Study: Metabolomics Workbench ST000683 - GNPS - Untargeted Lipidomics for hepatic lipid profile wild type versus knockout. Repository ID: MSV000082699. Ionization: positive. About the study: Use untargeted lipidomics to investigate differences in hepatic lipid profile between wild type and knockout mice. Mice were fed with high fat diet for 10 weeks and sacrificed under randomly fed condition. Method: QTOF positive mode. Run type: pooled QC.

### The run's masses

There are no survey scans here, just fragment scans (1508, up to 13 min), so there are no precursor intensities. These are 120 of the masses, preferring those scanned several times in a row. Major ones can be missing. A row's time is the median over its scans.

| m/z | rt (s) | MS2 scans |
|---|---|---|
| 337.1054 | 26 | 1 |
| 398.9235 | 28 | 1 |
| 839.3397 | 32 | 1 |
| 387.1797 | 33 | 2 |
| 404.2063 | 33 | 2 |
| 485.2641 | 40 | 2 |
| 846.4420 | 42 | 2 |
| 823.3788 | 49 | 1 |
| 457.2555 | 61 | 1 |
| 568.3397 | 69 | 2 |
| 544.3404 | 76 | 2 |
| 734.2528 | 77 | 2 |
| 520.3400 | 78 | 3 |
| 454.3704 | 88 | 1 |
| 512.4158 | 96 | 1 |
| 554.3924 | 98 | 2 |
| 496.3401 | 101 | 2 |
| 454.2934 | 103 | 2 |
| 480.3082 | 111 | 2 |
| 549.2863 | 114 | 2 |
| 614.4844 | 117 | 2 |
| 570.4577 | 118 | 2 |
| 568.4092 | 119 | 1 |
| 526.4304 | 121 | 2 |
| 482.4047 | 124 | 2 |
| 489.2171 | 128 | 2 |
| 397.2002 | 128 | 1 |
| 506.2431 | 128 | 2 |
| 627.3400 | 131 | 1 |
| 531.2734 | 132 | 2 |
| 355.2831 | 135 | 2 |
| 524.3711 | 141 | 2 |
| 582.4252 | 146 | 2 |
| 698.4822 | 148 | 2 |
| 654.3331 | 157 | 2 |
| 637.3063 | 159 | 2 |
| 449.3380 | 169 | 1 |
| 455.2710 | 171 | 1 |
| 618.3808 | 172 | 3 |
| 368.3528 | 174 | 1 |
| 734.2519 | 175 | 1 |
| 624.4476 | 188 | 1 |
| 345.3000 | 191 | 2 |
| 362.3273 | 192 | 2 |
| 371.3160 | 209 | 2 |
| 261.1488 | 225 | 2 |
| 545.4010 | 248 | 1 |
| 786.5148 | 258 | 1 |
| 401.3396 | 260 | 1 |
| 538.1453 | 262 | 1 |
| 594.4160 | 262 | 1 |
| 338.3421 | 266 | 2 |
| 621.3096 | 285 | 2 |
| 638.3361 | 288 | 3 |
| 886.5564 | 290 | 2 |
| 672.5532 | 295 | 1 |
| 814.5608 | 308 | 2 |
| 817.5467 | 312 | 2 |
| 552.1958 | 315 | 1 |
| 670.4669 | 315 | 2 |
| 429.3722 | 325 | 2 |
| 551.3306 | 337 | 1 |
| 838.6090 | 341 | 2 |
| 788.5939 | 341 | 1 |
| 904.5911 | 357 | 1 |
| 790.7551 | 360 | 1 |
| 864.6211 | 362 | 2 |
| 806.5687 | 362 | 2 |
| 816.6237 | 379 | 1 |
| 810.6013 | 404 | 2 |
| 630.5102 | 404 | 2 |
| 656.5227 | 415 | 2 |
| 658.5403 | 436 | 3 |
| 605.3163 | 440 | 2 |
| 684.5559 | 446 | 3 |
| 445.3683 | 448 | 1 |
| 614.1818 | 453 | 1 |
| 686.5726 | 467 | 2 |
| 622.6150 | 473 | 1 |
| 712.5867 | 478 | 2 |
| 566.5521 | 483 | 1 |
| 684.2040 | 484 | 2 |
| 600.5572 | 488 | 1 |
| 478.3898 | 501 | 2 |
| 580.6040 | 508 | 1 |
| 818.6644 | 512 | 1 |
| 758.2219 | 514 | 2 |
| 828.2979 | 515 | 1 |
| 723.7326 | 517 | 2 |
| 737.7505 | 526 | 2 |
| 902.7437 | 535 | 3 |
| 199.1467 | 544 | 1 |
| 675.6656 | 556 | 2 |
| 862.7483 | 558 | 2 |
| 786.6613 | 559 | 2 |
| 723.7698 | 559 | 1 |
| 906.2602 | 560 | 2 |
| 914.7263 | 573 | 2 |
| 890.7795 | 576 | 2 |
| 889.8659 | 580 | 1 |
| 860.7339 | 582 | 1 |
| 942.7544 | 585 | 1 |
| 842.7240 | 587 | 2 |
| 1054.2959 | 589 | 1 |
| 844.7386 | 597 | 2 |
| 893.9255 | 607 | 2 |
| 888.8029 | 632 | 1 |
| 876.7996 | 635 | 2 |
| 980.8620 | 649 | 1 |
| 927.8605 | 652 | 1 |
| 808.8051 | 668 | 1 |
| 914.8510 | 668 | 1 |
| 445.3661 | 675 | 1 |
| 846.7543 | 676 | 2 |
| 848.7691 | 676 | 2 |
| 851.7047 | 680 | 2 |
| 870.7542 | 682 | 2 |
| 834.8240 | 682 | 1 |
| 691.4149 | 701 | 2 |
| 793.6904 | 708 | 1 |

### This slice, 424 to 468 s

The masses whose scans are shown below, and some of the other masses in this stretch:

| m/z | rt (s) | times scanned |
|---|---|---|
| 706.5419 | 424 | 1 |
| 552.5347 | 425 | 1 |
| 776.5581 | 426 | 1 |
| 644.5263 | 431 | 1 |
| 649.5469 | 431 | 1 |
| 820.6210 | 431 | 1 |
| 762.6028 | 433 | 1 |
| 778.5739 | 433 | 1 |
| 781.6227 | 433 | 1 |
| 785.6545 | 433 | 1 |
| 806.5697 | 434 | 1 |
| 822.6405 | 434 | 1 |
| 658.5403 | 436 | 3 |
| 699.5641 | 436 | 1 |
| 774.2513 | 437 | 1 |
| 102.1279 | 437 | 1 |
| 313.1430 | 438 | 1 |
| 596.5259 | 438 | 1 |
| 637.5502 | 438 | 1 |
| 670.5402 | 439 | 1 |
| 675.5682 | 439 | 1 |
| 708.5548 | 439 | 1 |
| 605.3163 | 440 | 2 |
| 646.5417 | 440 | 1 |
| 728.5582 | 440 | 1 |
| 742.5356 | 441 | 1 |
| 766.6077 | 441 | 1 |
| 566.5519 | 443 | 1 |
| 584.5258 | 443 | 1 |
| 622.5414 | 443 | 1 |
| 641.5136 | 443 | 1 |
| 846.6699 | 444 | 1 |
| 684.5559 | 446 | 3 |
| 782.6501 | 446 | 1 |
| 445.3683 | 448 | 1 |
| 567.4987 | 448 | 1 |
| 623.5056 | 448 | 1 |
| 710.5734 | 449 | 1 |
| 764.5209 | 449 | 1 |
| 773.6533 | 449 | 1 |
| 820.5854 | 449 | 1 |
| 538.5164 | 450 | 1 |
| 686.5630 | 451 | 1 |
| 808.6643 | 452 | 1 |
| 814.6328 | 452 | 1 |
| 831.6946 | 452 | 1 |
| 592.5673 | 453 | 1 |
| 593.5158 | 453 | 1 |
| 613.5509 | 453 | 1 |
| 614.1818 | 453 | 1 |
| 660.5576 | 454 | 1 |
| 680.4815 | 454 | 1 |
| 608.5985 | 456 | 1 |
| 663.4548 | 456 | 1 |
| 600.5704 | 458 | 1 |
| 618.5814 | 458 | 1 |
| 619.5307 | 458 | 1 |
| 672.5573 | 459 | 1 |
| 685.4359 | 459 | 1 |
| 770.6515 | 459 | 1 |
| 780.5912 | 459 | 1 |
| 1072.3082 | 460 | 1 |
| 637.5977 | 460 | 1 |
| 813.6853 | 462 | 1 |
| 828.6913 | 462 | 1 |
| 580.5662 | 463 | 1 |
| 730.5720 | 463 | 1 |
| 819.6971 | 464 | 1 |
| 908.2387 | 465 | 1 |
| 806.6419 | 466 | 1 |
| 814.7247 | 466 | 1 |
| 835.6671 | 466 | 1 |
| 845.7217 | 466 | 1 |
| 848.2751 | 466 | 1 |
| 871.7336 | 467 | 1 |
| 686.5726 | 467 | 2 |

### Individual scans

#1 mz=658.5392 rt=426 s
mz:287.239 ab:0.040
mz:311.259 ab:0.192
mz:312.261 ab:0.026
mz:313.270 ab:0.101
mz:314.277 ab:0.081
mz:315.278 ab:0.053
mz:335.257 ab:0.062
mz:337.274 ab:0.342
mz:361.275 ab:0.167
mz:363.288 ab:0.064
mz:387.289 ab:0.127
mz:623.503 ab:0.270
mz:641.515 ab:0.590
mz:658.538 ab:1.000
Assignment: [M+NH4]+ of DG 38:6, C41H68O5 (rule-based lipid annotation).
Fragment ions:
- 287.239 = C20H31O+
- 311.259 = C19H35O3+
- 335.257 = C21H35O3+
- 337.274 = C21H37O3+
- 361.275 = C23H37O3+
- 363.288 = C23H39O3+
- 387.289 = C25H39O3+
- 623.503 = C41H67O4+ (loss of H2O + NH3)
- 641.515 = C41H69O5+ (loss of NH3)
- 658.538 = precursor

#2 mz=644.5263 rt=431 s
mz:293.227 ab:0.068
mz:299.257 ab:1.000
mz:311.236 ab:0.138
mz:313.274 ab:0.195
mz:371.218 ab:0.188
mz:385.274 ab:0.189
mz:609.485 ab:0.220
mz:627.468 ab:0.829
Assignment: [M+NH4]+ of DG 15:0_22:6, C40H66O5 (rule-based lipid annotation).
Fragment ions:
- 293.227 = C22H29+
- 299.257 = C18H35O3+
- 311.236 = C22H31O+
- 313.274 = C19H37O3+
- 385.274 = C25H37O3+
- 609.485 = C40H65O4+ (loss of H2O + NH3)

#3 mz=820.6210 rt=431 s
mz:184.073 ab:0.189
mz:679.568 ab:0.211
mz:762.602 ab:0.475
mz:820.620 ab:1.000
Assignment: Tentative composition C48H87NO7P+.

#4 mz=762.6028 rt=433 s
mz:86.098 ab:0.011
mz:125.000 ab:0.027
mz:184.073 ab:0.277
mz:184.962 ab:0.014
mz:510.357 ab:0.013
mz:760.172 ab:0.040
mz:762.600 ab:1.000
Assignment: PC 34:0, C42H84NO8P, [M+H]+; phosphatidylcholine by its class-specific fragments.
Fragment ions:
- 125.000 = C2H6O4P+
- 184.073 = C5H15NO4P+
- 510.357 = C25H53NO7P+
- 762.600 = precursor

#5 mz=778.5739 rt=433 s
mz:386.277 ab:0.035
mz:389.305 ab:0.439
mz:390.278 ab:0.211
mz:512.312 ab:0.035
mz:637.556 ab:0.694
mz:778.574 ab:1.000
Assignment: C45H81NO7P+; most likely C45H80NO7P as [M+H]+. No structure assigned. (p = 0.99).
Fragment ions:
- 389.305 = C25H41O3+
- 512.312 = C27H47NO6P+
- 637.556 = C43H73O3+
- 778.574 = precursor

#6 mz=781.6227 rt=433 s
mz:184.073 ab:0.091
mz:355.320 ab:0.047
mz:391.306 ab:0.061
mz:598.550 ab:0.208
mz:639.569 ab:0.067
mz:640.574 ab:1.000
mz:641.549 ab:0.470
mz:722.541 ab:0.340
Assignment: Lipid SM 38:1;O2 (C43H87N2O6P, [M+Na]+); chains and positions are not fixed. (p = 0.91).
Fragment ions:
- 640.574 = C37H80NNaO3P+
- 722.541 = C40H78NNaO6P+ (loss of C3H9N)

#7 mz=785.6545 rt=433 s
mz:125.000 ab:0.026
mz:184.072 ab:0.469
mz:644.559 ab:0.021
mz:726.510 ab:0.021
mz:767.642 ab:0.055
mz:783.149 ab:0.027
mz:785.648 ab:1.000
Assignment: sphingomyelin; SM 40:2;O2; C45H89N2O6P; [M+H]+.
Fragment ions:
- 125.000 = C2H6O4P+
- 184.072 = C5H15NO4P+
- 767.642 = C45H88N2O5P+ (loss of H2O)
- 785.648 = precursor

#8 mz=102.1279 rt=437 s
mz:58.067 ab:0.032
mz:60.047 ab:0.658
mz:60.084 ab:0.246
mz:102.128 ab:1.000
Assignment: Tentative composition C6H16N+.

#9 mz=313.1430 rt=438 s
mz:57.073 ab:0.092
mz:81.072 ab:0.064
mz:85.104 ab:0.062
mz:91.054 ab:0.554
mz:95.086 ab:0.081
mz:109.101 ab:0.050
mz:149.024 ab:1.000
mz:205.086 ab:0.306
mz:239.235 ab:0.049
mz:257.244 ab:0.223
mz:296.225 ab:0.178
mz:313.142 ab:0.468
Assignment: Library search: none. Candidate ion formulas, none certain: C19H21O4+ 0.80. The first would be C19H20O4 as [M+H]+. Assuming C19H21O4+: fragments: 205.086 C12H13O3+, 149.024 C8H5O3+, 109.101 C8H13+, 95.086 C7H11+, 91.054 C7H7+.

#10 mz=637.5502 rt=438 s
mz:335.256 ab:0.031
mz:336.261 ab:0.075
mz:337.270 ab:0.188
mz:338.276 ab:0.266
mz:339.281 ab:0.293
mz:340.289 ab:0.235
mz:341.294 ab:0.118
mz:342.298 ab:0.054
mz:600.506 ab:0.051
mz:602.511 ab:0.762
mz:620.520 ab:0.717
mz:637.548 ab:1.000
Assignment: Tentative composition C38H73N2O5+. (p = 0.59).
Ranked candidates for C38H69NO5 [M+NH4]+:
- 7% CCCCCC=CCC=CCCCCCCCC(=O)OC(CO)COC(=O)CCCCCCCC=CCCCCCCCN (in silico)
- 6% CCCCCC=CCC=CCCCCCCCC(=O)OC(CCCCCCCCC)CCCCCCCC(=O)NCC(=O)O
- 87% none of these
Fragment ions:
- 337.270 = C16H37N2O5+
- 339.281 = C23H35N2+
- 340.289 = C23H36N2+•
- 341.294 = C23H37N2+
- 602.511 = C38H68NO4+ (loss of H2O + NH3)
- 637.548 = precursor

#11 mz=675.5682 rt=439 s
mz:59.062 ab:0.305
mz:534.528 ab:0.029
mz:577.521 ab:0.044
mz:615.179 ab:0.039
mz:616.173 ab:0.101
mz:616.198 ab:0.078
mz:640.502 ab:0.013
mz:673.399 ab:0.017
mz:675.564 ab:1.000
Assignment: Tentative composition C41H75N2O5+. Another ion of the same compound would help confirm this.

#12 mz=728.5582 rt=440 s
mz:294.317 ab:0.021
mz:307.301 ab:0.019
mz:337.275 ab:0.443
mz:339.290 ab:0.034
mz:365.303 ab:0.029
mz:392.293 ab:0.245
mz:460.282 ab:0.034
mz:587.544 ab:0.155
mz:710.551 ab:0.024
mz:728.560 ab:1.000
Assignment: A weak lead: PE O-36:3, C41H78NO7P, [M+H]+. (p = 0.52).
Fragment ions:
- 294.317 = C20H40N+
- 307.301 = C21H39O+
- 337.275 = C21H37O3+
- 339.290 = C21H39O3+
- 365.303 = C23H41O3+
- 460.282 = C23H43NO6P+
- 587.544 = C39H71O3+
- 710.551 = C41H77NO6P+ (loss of H2O)
- 728.560 = precursor

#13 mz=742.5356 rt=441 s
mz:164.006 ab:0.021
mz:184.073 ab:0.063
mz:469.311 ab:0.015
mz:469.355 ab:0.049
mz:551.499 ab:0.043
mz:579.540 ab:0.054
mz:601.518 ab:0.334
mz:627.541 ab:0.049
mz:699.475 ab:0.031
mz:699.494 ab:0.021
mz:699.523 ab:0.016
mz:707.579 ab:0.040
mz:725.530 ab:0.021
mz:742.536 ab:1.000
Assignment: Tentative composition C41H77NO8P+. (p = 0.77). Likely class: Glycerophospholipids.
Fragment ions:
- 184.073 = C5H15NO4P+
- 469.311 = C26H46O5P+
- 579.540 = C40H69NO+•
- 601.518 = C39H69O4+
- 699.494 = C39H72O8P+ (loss of C2H5N)
- 742.536 = precursor

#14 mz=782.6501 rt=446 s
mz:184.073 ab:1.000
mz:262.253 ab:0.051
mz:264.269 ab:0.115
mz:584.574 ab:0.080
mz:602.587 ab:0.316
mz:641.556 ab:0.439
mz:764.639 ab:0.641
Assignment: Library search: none. Formula: undetermined. Neutral losses: H2O to 764.639, C6H12O6 to 602.587.

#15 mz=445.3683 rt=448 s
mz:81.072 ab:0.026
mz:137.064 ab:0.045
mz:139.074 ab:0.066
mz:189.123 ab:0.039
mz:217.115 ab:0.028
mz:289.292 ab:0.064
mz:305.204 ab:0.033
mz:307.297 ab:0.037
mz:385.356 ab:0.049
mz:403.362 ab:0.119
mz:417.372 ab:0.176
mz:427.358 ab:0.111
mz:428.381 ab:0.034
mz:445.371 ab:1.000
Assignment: Tentative composition C29H49O3+.

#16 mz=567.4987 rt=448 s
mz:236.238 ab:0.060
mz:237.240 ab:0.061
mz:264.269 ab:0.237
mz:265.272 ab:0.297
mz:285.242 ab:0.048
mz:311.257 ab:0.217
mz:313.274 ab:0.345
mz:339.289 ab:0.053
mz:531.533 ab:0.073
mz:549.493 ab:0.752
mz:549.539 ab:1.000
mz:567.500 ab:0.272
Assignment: Ion formula C35H67O5+; adduct and structure open. A better scan would help confirm this.

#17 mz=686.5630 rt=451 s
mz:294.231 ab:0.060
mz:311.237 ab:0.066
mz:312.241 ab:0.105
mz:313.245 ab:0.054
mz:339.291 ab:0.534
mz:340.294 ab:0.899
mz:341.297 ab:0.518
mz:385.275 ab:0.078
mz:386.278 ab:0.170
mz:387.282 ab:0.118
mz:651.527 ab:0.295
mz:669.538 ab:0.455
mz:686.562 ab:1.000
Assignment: Tentative composition C43H74NO5+. The selected precursor is its M+2 isotope peak.

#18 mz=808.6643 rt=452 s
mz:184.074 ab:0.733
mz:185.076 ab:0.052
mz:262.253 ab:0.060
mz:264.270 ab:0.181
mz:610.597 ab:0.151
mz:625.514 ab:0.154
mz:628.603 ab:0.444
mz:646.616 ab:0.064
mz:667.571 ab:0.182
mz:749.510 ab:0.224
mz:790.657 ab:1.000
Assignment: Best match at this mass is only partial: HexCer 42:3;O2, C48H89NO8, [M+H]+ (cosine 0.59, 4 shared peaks). Formula: undetermined. Neutral losses: H2O to 790.657, C6H12O6 to 628.603.

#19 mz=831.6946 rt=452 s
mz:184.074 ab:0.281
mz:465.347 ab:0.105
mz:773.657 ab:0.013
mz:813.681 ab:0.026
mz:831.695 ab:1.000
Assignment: A weak lead: SM 42:1;O3, C47H95N2O7P, [M+H]+. (p = 0.55).
Fragment ions:
- 184.074 = C5H15NO4P+
- 465.347 = C23H50N2O5P+
- 773.657 = C44H90N2O6P+ (loss of C3H6O)
- 813.681 = C47H94N2O6P+ (loss of H2O)
- 831.695 = precursor

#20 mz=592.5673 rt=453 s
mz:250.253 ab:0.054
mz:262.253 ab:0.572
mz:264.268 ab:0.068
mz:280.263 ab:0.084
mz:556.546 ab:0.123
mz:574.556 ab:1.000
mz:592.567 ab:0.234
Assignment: A weak lead: Cer 38:2;O2, C38H73NO3, [M+H]+. (p = 0.59).
Fragment ions:
- 250.253 = C17H32N+
- 262.253 = C18H32N+
- 264.268 = C18H34N+
- 280.263 = C18H34NO+
- 556.546 = C38H70NO+ (loss of 2 H2O)
- 574.556 = C38H72NO2+ (loss of H2O)
- 592.567 = precursor

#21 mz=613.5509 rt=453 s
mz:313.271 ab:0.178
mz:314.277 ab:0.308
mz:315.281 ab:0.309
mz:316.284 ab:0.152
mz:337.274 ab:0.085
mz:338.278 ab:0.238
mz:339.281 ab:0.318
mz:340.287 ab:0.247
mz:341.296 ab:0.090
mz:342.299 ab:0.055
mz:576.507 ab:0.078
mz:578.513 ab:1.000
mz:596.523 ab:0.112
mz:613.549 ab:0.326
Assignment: Tentative composition C36H73N2O5+. (p = 0.59).
Fragment ions:
- 315.281 = C21H35N2+
- 337.274 = C21H37O3+
- 340.287 = C20H38NO3+
- 342.299 = C20H40NO3+
- 578.513 = C36H68NO4+ (loss of H2O + NH3)
- 596.523 = C36H70NO5+ (loss of NH3)
- 613.549 = precursor

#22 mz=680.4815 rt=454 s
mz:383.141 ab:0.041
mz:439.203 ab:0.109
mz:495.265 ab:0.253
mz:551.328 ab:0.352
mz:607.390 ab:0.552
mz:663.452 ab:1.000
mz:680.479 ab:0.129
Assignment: Tentatively Tris(2,4-di-tert-butylphenyl)phosphate, CC(C)(C)c1ccc(OP(=O)(Oc2ccc(C(C)(C)C)cc2C(C)(C)C)Oc2ccc(C(C)(C)C)cc2C(C)(C)C)c(C(C)(C)C)c1 (C42H63O4P, [M+NH4]+). (p = 0.55).
Ranked candidates for C42H63O4P [M+NH4]+:
- 55% Tris(2,4-di-tert-butylphenyl)phosphate, CC(C)(C)c1ccc(OP(=O)(Oc2ccc(C(C)(C)C)cc2C(C)(C)C)Oc2ccc(C(C)(C)C)cc2C(C)(C)C)c(C(C)(C)C)c1
- 4% tris(3,5-ditert-butylphenyl) phosphate, CC(C)(C)c1cc(OP(=O)(Oc2cc(C(C)(C)C)cc(C(C)(C)C)c2)Oc2cc(C(C)(C)C)cc(C(C)(C)C)c2)cc(C(C)(C)C)c1
- 41% none of these
Fragment ions:
- 383.141 = C22H24O4P+
- 439.203 = C26H32O4P+
- 495.265 = C30H40O4P+
- 551.328 = C34H48O4P+
- 607.390 = C38H56O4P+ (loss of C4H11N)
- 663.452 = C42H64O4P+ (loss of NH3)
- 680.479 = precursor

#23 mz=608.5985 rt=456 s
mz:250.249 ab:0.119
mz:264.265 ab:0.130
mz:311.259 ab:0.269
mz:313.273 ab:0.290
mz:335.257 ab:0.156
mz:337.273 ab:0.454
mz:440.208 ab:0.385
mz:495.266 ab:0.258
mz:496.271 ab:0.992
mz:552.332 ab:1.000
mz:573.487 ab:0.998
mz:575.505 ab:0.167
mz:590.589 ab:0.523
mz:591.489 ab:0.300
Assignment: Tentative composition C39H78NO3+.

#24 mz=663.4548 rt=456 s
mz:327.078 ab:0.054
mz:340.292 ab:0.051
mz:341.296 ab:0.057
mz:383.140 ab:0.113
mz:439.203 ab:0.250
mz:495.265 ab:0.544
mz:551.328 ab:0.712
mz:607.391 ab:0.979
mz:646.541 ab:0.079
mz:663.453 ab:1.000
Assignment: Elutes with scan 22, and together they fit one molecule, C42H63O4P, as [M+NH4]+ there and [M+H]+ here. Tentative: Tris(2,4-di-tert-butylphenyl)phosphate (C42H63O4P, [M+H]+), CC(C)(C)c1ccc(OP(=O)(Oc2ccc(C(C)(C)C)cc2C(C)(C)C)Oc2ccc(C(C)(C)C)cc2C(C)(C)C)c(C(C)(C)C)c1, or a close isomer.
Fragment ions:
- 383.140 = C22H24O4P+
- 439.203 = C26H32O4P+
- 495.265 = C30H40O4P+
- 551.328 = C34H48O4P+
- 607.391 = C38H56O4P+ (loss of C4H8)
- 663.453 = precursor

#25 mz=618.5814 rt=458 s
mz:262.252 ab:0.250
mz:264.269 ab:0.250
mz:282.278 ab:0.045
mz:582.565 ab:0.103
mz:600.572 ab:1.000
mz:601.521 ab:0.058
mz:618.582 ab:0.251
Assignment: A weak lead: Cer 40:3;O2, C40H75NO3, [M+H]+. (p = 0.57).
Fragment ions:
- 262.252 = C18H32N+
- 264.269 = C18H34N+
- 282.278 = C18H36NO+
- 600.572 = C40H74NO2+ (loss of H2O)
- 618.582 = precursor

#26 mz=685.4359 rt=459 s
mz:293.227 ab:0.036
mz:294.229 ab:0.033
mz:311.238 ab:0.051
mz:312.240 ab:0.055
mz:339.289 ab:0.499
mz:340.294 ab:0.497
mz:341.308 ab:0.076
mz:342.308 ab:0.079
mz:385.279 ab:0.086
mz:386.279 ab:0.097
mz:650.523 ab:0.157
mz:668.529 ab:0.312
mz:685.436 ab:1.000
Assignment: Ion formula C42H63NaO4P+; adduct and structure open. Another ion of the same compound would help confirm this.

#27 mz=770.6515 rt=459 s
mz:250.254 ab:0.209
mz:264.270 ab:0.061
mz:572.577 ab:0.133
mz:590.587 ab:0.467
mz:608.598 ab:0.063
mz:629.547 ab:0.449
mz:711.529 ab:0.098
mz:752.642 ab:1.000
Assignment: Probably HexCer 39:1;O2, C45H87NO8, as [M+H]+. (p = 0.88).
Fragment ions:
- 250.254 = C17H32N+
- 264.270 = C18H34N+
- 572.577 = C39H74NO+
- 590.587 = C39H76NO2+
- 608.598 = C39H78NO3+
- 752.642 = C45H86NO7+ (loss of H2O)

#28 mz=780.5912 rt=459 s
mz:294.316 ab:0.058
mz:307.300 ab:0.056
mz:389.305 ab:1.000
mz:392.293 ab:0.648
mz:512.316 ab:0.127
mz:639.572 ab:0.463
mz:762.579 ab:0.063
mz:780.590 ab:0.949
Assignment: A weak lead: PE O-40:5, C45H82NO7P, [M+H]+. (p = 0.52).
Fragment ions:
- 294.316 = C20H40N+
- 307.300 = C21H39O+
- 389.305 = C25H41O3+
- 512.316 = C27H47NO6P+
- 639.572 = C43H75O3+
- 762.579 = C45H81NO6P+ (loss of H2O)
- 780.590 = precursor

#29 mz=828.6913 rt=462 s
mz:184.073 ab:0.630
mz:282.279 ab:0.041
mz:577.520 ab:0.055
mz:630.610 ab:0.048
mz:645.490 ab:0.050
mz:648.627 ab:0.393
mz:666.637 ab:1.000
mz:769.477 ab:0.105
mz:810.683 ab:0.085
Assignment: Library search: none. Formula: undetermined. Neutral losses: C6H10O5 to 666.637, C6H12O6 to 648.627.

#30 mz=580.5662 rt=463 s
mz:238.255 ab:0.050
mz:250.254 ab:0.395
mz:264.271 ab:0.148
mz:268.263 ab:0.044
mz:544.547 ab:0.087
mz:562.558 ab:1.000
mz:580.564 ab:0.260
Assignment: A weak lead: Cer 37:1;O2, C37H73NO3, [M+H]+. (p = 0.68).
Fragment ions:
- 250.254 = C17H32N+
- 268.263 = C17H34NO+
- 544.547 = C37H70NO+ (loss of 2 H2O)
- 562.558 = C37H72NO2+ (loss of H2O)
- 580.564 = precursor

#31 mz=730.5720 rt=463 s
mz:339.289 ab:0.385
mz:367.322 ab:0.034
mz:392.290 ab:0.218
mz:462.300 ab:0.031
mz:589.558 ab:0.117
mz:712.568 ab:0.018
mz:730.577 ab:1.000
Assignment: A weak lead: PE O-36:2, C41H80NO7P, [M+H]+. (p = 0.55).
Fragment ions:
- 339.289 = C21H39O3+
- 367.322 = C23H43O3+
- 392.290 = C20H43NO4P+
- 462.300 = C23H45NO6P+
- 589.558 = C39H73O3+
- 712.568 = C41H79NO6P+ (loss of H2O)
- 730.577 = precursor

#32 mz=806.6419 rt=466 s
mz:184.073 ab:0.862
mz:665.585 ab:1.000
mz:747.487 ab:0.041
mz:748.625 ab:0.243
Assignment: Tentative composition C48H89NO6P+. Another ion of the same compound would help confirm this. (p = 0.56).
Fragment ions:
- 184.073 = C5H15NO4P+

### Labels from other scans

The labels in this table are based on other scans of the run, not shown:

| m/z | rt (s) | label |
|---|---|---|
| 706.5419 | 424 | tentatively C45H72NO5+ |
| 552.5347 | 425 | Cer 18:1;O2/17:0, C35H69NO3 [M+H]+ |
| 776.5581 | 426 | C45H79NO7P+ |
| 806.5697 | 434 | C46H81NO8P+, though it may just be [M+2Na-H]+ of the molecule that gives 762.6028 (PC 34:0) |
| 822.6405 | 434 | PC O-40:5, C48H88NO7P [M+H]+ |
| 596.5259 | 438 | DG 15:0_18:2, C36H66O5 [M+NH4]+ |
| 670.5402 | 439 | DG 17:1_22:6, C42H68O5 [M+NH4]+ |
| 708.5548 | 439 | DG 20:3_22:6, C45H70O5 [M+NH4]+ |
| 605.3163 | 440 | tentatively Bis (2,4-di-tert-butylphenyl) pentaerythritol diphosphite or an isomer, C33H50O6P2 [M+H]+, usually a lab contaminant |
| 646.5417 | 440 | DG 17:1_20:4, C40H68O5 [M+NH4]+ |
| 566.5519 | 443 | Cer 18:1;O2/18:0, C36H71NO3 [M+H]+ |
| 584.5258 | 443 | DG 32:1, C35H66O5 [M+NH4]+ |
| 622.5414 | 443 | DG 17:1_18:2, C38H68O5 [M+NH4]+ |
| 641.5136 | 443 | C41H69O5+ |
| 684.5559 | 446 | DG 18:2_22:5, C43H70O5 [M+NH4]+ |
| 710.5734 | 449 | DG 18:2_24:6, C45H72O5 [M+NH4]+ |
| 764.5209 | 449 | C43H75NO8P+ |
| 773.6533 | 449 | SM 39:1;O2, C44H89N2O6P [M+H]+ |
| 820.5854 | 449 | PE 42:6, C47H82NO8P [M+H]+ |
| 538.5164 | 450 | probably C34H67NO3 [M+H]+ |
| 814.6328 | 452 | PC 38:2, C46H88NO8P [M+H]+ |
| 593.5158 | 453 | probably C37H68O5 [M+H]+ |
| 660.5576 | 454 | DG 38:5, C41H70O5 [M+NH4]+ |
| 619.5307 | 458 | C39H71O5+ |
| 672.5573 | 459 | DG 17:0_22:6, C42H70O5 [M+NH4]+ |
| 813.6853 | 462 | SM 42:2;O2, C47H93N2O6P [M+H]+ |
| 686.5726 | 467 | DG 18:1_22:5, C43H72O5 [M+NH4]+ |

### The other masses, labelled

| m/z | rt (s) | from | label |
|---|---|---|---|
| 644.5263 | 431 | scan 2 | DG 15:0_22:6, C40H66O5 [M+NH4]+ |
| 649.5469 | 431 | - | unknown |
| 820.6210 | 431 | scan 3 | tentatively C48H87NO7P+ |
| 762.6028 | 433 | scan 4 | PC 34:0, C42H84NO8P [M+H]+ |
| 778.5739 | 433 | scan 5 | probably C45H80NO7P [M+H]+ |
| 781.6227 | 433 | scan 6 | SM 38:1;O2, C43H87N2O6P [M+Na]+ |
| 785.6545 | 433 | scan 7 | SM 40:2;O2, C45H89N2O6P [M+H]+ |
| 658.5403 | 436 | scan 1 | DG 38:6, C41H68O5 [M+NH4]+ |
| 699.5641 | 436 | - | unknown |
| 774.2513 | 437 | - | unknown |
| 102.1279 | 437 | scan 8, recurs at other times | tentatively C6H16N+ (perhaps background, or a peak's tail) |
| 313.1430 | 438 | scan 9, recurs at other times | unknown (perhaps background, or a peak's tail) |
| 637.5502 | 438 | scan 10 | tentatively C38H73N2O5+ |
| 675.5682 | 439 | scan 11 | tentatively C41H75N2O5+ |
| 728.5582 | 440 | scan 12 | tentatively PE O-36:3, C41H78NO7P [M+H]+ |
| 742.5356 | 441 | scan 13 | tentatively C41H77NO8P+ |
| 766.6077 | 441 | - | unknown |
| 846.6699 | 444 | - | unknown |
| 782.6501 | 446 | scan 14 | unknown |
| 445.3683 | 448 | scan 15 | tentatively C29H49O3+ |
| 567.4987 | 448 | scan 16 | probably C35H67O5+ |
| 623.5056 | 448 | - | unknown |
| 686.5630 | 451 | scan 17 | perhaps an isotope peak of C43H74NO5+ |
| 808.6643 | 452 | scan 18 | unknown |
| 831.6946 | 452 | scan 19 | tentatively SM 42:1;O3, C47H95N2O7P [M+H]+ |
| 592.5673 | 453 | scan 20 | tentatively Cer 38:2;O2, C38H73NO3 [M+H]+ |
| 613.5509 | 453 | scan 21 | tentatively C36H73N2O5+ |
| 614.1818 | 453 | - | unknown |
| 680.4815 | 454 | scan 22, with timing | probably [M+NH4]+ of the molecule that gives 663.4548 (tentatively Tris(2,4-di-tert-butylphenyl)phosphate or an isomer), usually a lab contaminant |
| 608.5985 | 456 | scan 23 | tentatively C39H78NO3+ |
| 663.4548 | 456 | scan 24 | tentatively Tris(2,4-di-tert-butylphenyl)phosphate or an isomer, C42H63O4P [M+H]+, usually a lab contaminant |
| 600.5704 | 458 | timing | probably [M+H-H2O]+ of the molecule that gives 618.5814 (tentatively Cer 40:3;O2) |
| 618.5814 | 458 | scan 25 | tentatively Cer 40:3;O2, C40H75NO3 [M+H]+ |
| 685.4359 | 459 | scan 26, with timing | probably [M+Na]+ of the molecule that gives 663.4548 (tentatively Tris(2,4-di-tert-butylphenyl)phosphate or an isomer), usually a lab contaminant |
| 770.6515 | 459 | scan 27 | likely HexCer 39:1;O2, C45H87NO8 [M+H]+ |
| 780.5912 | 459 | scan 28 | tentatively PE O-40:5, C45H82NO7P [M+H]+ |
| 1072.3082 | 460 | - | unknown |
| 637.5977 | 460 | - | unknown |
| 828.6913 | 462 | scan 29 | unknown |
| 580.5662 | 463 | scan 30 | tentatively Cer 37:1;O2, C37H73NO3 [M+H]+ |
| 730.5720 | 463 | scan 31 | tentatively PE O-36:2, C41H80NO7P [M+H]+ |
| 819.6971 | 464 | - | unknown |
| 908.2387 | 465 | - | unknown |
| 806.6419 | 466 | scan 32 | tentatively C48H89NO6P+ |
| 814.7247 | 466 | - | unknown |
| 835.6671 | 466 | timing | probably [M+Na]+ of the molecule that gives 813.6853 (SM 42:2;O2) |
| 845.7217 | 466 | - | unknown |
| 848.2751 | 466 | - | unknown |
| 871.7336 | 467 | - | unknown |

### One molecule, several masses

- At 456 s, 3 masses probably come from one molecule, tentatively Tris(2,4-di-tert-butylphenyl)phosphate or an isomer (C42H63O4P), usually a lab contaminant: 663.4548 [M+H]+, 685.4359 [M+Na]+ and 680.4815 [M+NH4]+.
- At 458 s, 2 masses probably come from one molecule, tentatively Cer 40:3;O2 (C40H75NO3): 618.5814 [M+H]+ and 600.5704 [M+H-H2O]+.
- At 462 s, 2 masses probably come from one molecule, SM 42:2;O2 (C47H93N2O6P): 813.6853 [M+H]+ and 835.6671 [M+Na]+.